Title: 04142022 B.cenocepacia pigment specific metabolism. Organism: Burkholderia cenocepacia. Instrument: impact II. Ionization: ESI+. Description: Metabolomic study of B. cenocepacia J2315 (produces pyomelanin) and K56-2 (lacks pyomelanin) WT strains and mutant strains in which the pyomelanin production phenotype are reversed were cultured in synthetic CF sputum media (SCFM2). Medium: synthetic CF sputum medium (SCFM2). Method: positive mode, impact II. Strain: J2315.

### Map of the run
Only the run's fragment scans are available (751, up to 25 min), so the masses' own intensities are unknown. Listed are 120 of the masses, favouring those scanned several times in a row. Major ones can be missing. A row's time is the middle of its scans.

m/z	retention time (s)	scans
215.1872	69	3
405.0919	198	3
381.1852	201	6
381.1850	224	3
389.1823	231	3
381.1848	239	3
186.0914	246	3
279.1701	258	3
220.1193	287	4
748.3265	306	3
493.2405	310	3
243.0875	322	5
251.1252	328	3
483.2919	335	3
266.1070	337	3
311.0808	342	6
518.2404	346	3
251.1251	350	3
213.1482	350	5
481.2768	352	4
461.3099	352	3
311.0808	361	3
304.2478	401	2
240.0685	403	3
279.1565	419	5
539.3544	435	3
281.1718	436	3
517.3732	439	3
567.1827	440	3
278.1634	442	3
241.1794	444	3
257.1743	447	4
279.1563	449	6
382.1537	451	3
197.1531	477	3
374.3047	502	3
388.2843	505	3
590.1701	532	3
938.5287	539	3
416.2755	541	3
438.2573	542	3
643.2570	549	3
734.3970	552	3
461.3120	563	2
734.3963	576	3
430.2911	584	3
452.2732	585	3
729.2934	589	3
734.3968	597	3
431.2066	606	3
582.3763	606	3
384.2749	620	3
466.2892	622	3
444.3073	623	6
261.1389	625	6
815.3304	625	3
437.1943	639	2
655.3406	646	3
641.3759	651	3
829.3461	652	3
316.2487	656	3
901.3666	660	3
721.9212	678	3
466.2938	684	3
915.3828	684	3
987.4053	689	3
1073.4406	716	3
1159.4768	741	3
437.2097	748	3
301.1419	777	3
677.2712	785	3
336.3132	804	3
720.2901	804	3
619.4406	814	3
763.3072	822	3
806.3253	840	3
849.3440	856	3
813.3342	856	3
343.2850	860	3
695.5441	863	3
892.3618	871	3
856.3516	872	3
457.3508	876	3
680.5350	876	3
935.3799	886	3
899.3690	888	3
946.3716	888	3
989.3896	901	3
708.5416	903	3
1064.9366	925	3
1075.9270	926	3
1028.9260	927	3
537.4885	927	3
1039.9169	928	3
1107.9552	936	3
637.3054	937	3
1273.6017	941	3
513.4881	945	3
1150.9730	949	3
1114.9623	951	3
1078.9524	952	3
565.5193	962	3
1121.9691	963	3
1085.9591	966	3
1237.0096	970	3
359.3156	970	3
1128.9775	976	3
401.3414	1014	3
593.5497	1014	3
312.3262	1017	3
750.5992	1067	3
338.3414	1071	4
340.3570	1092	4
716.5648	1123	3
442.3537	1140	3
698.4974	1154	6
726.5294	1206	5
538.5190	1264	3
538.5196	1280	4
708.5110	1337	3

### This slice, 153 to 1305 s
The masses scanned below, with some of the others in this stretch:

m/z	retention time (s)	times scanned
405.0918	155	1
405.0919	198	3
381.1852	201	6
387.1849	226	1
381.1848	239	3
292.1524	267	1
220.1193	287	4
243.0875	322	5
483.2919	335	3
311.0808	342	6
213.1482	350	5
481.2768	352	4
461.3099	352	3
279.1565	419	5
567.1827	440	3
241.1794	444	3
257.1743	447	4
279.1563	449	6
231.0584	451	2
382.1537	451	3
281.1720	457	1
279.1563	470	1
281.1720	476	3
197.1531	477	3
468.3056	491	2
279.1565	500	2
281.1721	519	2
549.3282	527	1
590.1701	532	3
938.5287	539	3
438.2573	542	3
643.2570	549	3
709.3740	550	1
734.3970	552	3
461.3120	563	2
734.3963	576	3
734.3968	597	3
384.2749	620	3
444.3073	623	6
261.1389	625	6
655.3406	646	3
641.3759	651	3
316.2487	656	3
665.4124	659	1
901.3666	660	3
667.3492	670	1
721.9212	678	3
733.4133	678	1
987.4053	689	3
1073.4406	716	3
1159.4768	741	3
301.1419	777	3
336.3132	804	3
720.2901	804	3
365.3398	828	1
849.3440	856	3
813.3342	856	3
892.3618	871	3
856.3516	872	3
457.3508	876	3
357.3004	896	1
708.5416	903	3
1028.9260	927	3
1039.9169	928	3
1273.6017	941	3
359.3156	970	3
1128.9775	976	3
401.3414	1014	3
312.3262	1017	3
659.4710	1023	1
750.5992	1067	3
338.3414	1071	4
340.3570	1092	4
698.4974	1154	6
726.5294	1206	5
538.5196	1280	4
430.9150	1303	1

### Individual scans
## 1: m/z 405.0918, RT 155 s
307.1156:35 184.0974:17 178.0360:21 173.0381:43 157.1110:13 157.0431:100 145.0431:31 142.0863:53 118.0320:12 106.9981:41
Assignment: [M+H]+ of C12H25N2O7PS2; a weak lead is CSSCCNC(=O)CCNC(=O)C(O)C(C)(C)COP(=O)(O)O or something close to it.
Structure candidates for C12H25N2O7PS2 [M+H]+, most likely first: CSSCCNC(=O)CCNC(=O)C(O)C(C)(C)COP(=O)(O)O 0.42; something else 0.58
Fragment ions: 118.0320 C4H8NOS+; 142.0863 C7H12NO2+; 145.0431 C5H9N2OS+; 157.0431 C6H9N2OS+; 178.0360 C8H6N2O3+•

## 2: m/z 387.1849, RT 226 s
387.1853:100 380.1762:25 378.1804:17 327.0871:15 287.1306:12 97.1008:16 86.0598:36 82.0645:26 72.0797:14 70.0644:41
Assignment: Small ions: 97.1008 C7H13+, 86.0598 C4H8NO+, 82.0645 C5H8N+, 72.0797 C4H10N+, 70.0644 C4H8N+. Possible markers: 70.0644 (proline immonium). Tentative formulas, best first: C20H27N4O2S+ 0.22. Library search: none.

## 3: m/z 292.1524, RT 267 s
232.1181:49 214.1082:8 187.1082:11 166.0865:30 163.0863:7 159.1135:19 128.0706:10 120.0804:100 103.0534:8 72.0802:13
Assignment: Small ions: 166.0865 C9H12NO2+, 128.0706 C6H10NO2+, 120.0804 C8H10N+, 103.0534 C8H7+, 72.0802 C4H10N+. Possible markers: 120.0804 (phenylalanine immonium). No formula scored well. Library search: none.

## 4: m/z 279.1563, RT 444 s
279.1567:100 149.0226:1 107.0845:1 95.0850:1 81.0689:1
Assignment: Ion formula probably C14H24NaO4+.
Structure candidates for C14H24O4 [M+Na]+, most likely first: [2-(1-acetyloxypentyl)cyclopentyl] acetate, CCCCC(OC(C)=O)C1CCCC1OC(C)=O 0.08; CC(=O)OCC1C(C)CCC1C(C)(C)OC(C)=O 0.04; something else 0.88
Fragment ions: 81.0689 C6H9+; 95.0850 C7H11+; 107.0845 C8H11+; 279.1567 C14H24NaO4+ precursor

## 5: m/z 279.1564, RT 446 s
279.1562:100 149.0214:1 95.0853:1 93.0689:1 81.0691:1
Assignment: Ion formula probably C14H24NaO4+.
Structure candidates for C14H24O4 [M+Na]+, most likely first: [2-(1-acetyloxypentyl)cyclopentyl] acetate, CCCCC(OC(C)=O)C1CCCC1OC(C)=O 0.22; CC(=O)OC1CC(C(C)C)C(OC(C)=O)CC1C 0.06; something else 0.72
Fragment ions: 81.0691 C6H9+; 93.0689 C7H9+; 95.0853 C7H11+; 149.0214 C6H6NaO3+; 279.1562 C14H24NaO4+ precursor

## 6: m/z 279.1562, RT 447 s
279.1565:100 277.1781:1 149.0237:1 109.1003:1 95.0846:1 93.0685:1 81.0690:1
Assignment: C14H24NaO4+; most likely C14H24O4 as [M+Na]+. No structure assigned.
Fragment ions: 81.0690 C6H9+; 95.0846 C7H11+; 109.1003 C8H13+; 279.1565 C14H24NaO4+ precursor

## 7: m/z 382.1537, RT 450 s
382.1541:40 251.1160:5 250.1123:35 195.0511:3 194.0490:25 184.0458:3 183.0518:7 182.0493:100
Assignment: [M+H]+ of C16H23N5O4S, probably CSc1nc(NCC=C(C)C)c2ncn(C3OC(CO)C(O)C3O)c2n1. Class: Purine nucleosides.
Structure candidates for C16H23N5O4S [M+H]+, most likely first: CSc1nc(NCC=C(C)C)c2ncn(C3OC(CO)C(O)C3O)c2n1 0.77; something else 0.23
Fragment ions: 182.0493 C6H8N5S+; 194.0490 C7H8N5S+; 250.1123 C11H16N5S+ (*n1cnc2c(NCC=C(C)C)nc(SC)nc21); 382.1541 C16H24N5O4S+ precursor

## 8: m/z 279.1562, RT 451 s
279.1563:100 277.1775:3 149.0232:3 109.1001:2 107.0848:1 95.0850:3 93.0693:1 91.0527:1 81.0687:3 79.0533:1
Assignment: Ion formula probably C14H24NaO4+.
Fragment ions: 79.0533 C6H7+; 81.0687 C6H9+; 93.0693 C7H9+; 95.0850 C7H11+; 107.0848 C8H11+; 109.1001 C8H13+; 279.1563 C14H24NaO4+ precursor

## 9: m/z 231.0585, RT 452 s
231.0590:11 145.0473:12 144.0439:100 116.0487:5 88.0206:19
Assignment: Tentatively 3-(4,5-dihydro-1,3-thiazole-2-carbonyl)-1H-indole, O=C(C1=NCCS1)c1c[nH]c2ccccc12 (C12H10N2OS, [M+H]+). Class: Indoles and derivatives.
Structure candidates for C12H10N2OS [M+H]+, most likely first: 3-(4,5-dihydro-1,3-thiazole-2-carbonyl)-1H-indole, O=C(C1=NCCS1)c1c[nH]c2ccccc12 0.56; something else 0.44
Fragment ions: 88.0206 C3H6NS+; 116.0487 C8H6N+; 144.0439 C9H6NO+ loss of C3H5NS; 231.0590 C12H11N2OS+ precursor

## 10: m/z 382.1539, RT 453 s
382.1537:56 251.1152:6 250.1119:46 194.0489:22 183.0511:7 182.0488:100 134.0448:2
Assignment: [M+H]+ of C16H23N5O4S, probably CSc1nc(NCC=C(C)C)c2ncn(C3OC(CO)C(O)C3O)c2n1. Class: Purine nucleosides.
Structure candidates for C16H23N5O4S [M+H]+, most likely first: CSc1nc(NCC=C(C)C)c2ncn(C3OC(CO)C(O)C3O)c2n1 0.77; something else 0.23
Fragment ions: 182.0488 C6H8N5S+; 194.0489 C7H8N5S+; 250.1119 C11H16N5S+ (*n1cnc2c(NCC=C(C)C)nc(SC)nc21); 382.1537 C16H24N5O4S+ precursor

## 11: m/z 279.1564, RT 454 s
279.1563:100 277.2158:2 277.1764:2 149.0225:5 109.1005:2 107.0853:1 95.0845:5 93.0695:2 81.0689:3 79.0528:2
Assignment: Ion formula probably C14H24NaO4+. This scan alone may not settle the call.
Fragment ions: 81.0689 C6H9+; 93.0695 C7H9+; 95.0845 C7H11+; 107.0853 C8H11+; 109.1005 C8H13+; 279.1563 C14H24NaO4+ precursor

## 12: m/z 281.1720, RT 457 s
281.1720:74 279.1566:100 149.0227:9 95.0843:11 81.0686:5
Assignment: C14H26NaO4+; most likely C14H26O4 as [M+Na]+. No structure assigned.

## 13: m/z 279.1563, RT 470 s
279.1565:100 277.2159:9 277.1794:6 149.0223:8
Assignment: Ion formula C14H24NaO4+; adduct and structure open. This scan alone may not settle the call.

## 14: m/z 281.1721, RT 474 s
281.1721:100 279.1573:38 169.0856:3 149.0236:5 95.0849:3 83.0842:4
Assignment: C14H26NaO4+; most likely C14H26O4 as [M+Na]+. No structure assigned.

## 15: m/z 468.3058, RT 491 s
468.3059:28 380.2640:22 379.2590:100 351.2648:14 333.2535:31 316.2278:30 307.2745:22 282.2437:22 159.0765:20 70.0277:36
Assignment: Small ions: 70.0277 C3H4NO+. Tentative formulas, best first: C24H42N3O6+ 0.18. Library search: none.

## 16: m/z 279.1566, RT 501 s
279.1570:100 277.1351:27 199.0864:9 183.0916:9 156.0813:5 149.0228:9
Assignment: Ion formula probably C14H24NaO4+. This scan alone may not settle the call.

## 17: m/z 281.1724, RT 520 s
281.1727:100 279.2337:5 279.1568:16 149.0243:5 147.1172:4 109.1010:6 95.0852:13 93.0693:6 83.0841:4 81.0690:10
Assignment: C14H26NaO4+; most likely C14H26O4 as [M+Na]+. No structure assigned.
Structure candidates for C14H26O4 [M+Na]+, most likely first: Tetradecanedioic acid, O=C(O)CCCCCCCCCCCCC(=O)O 0.39; something else 0.61
Fragment ions: 81.0690 C6H9+; 93.0693 C7H9+; 95.0852 C7H11+; 109.1010 C8H13+; 147.1172 C11H15+; 281.1727 C14H26NaO4+ precursor

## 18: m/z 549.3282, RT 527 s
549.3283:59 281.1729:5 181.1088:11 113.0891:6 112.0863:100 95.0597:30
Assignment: Small ions: 112.0863 C5H10N3+, 95.0597 C5H7N2+. No formula scored well. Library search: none.

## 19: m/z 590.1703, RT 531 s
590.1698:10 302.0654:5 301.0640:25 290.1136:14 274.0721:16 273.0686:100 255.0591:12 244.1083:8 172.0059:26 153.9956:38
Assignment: Ion formula probably C29H28N5O7S+.
Fragment ions: 153.9956 C6H4NO2S+; 172.0059 C6H6NO3S+; 244.1083 C13H14N3O2+; 590.1698 C29H28N5O7S+ precursor

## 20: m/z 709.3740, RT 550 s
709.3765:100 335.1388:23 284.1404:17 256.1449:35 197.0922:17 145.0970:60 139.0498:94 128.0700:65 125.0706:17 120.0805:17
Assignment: Small ions: 139.0498 C6H7N2O2+, 125.0706 C6H9N2O+, 120.0805 C8H10N+. Possible markers: 120.0805 (phenylalanine immonium). No formula scored well. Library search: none.

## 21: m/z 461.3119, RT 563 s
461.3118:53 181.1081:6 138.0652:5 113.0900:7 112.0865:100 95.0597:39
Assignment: Ion formula probably C25H41N4O4+.
Fragment ions: 95.0597 C5H7N2+; 112.0865 C5H10N3+; 138.0652 C6H8N3O+; 181.1081 C8H13N4O+; 461.3118 C25H41N4O4+ precursor

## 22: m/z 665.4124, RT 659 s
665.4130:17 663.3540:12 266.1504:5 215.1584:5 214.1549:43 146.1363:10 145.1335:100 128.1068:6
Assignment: Small ions: 145.1335 C7H17N2O+, 128.1068 C7H14NO+. No formula scored well. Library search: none.

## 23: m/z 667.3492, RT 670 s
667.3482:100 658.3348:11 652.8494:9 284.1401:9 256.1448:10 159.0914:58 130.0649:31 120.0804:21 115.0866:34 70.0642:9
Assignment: Small ions: 159.0914 C10H11N2+, 130.0649 C9H8N+, 120.0804 C8H10N+, 115.0866 C5H11N2O+, 70.0642 C4H8N+. Possible markers: 159.0914 (tryptophan immonium), 130.0649 (indole methylene), 120.0804 (phenylalanine immonium). No formula scored well. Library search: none.

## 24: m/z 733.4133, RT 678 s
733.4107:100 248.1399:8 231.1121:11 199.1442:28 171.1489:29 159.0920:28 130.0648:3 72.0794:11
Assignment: Small ions: 171.1489 C9H19N2O+, 130.0648 C9H8N+. No formula scored well. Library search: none.

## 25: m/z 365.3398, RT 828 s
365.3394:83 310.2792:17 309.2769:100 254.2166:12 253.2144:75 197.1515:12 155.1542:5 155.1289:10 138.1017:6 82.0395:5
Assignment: Losses from the precursor: C4H8 to 309.2769. Small ions: 155.1542 C9H19N2+, 138.1017 C7H12N3+. Tentative formulas, best first: C24H45O2+ 0.20. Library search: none.

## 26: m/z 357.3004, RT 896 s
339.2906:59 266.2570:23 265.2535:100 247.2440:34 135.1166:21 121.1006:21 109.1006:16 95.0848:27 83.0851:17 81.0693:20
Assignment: Ion formula C21H41O4+; adduct and structure open.

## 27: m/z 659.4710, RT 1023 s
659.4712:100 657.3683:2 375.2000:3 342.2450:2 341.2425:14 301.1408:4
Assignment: C32H63N6O8+; most likely C32H62N6O8 as [M+H]+. No structure assigned.
Structure candidates for C32H62N6O8 [M+H]+, most likely first: CCC(C)CCCCC(=O)N(O)CCCCCNC(=O)CCC(=O)N(O)CCCCCNC(=O)CCC(=O)N(O)CCCCCN 0.43; something else 0.57
Fragment ions: 375.2000 C18H31O8+; 659.4712 C32H63N6O8+ precursor

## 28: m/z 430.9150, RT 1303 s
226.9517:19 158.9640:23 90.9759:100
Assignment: Likely salt cluster ion.

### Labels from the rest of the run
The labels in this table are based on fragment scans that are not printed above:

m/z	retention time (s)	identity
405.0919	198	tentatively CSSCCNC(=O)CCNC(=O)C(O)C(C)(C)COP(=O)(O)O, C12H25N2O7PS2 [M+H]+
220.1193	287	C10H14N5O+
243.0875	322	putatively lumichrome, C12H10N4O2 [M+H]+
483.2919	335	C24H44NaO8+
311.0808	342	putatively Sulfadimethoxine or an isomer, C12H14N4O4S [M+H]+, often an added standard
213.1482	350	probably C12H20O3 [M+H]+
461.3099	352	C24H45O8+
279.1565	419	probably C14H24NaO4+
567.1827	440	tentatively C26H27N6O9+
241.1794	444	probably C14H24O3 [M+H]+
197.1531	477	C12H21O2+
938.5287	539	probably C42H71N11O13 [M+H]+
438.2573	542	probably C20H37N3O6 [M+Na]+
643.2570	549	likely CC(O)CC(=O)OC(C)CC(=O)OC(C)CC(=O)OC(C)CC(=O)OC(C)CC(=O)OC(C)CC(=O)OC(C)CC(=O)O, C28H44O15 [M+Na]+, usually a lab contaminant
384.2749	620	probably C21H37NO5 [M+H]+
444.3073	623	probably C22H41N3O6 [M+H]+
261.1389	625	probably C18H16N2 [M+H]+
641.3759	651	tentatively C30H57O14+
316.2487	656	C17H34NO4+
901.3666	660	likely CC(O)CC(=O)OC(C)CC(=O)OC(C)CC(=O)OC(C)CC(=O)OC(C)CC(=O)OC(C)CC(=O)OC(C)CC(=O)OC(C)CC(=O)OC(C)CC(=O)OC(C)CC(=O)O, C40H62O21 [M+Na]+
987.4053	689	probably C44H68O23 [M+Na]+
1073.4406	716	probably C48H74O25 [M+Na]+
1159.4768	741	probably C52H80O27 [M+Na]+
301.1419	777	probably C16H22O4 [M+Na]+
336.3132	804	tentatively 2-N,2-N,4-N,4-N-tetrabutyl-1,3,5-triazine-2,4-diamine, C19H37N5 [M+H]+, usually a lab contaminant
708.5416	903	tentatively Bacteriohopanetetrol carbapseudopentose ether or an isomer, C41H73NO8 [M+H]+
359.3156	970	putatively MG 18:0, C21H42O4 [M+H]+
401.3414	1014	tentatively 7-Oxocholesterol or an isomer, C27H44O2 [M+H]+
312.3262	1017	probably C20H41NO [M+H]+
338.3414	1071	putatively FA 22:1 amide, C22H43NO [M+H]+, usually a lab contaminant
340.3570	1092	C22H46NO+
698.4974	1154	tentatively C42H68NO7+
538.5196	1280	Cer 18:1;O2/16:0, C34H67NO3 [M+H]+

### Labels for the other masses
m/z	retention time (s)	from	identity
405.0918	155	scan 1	tentatively CSSCCNC(=O)CCNC(=O)C(O)C(C)(C)COP(=O)(O)O or an isomer, C12H25N2O7PS2 [M+H]+
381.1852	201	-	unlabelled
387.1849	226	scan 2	unlabelled
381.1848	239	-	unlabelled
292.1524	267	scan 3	unlabelled
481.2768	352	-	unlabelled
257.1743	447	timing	probably [M+H]+ of the molecule that gives 279.1563 (C14H24O4)
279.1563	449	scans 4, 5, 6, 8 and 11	probably C14H24O4 [M+Na]+
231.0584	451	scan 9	tentatively 3-(4,5-dihydro-1,3-thiazole-2-carbonyl)-1H-indole, C12H10N2OS [M+H]+
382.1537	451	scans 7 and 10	likely CSc1nc(NCC=C(C)C)c2ncn(C3OC(CO)C(O)C3O)c2n1, C16H23N5O4S [M+H]+
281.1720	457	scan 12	probably C14H26O4 [M+Na]+
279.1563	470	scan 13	probably C14H24NaO4+
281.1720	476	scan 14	probably C14H26O4 [M+Na]+
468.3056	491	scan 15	unlabelled
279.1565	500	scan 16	tentatively C14H24NaO4+
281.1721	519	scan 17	probably C14H26O4 [M+Na]+
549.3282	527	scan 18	unlabelled
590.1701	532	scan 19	tentatively C29H28N5O7S+
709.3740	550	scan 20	unlabelled
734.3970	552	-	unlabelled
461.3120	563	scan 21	tentatively C25H41N4O4+
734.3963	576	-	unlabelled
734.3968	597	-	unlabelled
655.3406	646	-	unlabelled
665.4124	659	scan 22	unlabelled
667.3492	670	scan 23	unlabelled
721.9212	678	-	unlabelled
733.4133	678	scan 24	unlabelled
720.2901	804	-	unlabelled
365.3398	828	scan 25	unlabelled
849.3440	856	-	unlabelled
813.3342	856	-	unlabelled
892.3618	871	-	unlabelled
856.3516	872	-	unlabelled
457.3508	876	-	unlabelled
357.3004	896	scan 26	probably C21H41O4+
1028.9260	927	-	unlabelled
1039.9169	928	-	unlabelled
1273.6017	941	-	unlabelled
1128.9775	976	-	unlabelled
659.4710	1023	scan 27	probably C32H62N6O8 [M+H]+
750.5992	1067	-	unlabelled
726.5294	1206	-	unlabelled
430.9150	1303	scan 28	probably a salt cluster ion

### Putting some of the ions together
- At 449 s, 2 masses probably come from one molecule, C14H24O4: 279.1563 [M+Na]+ and 257.1743 [M+H]+.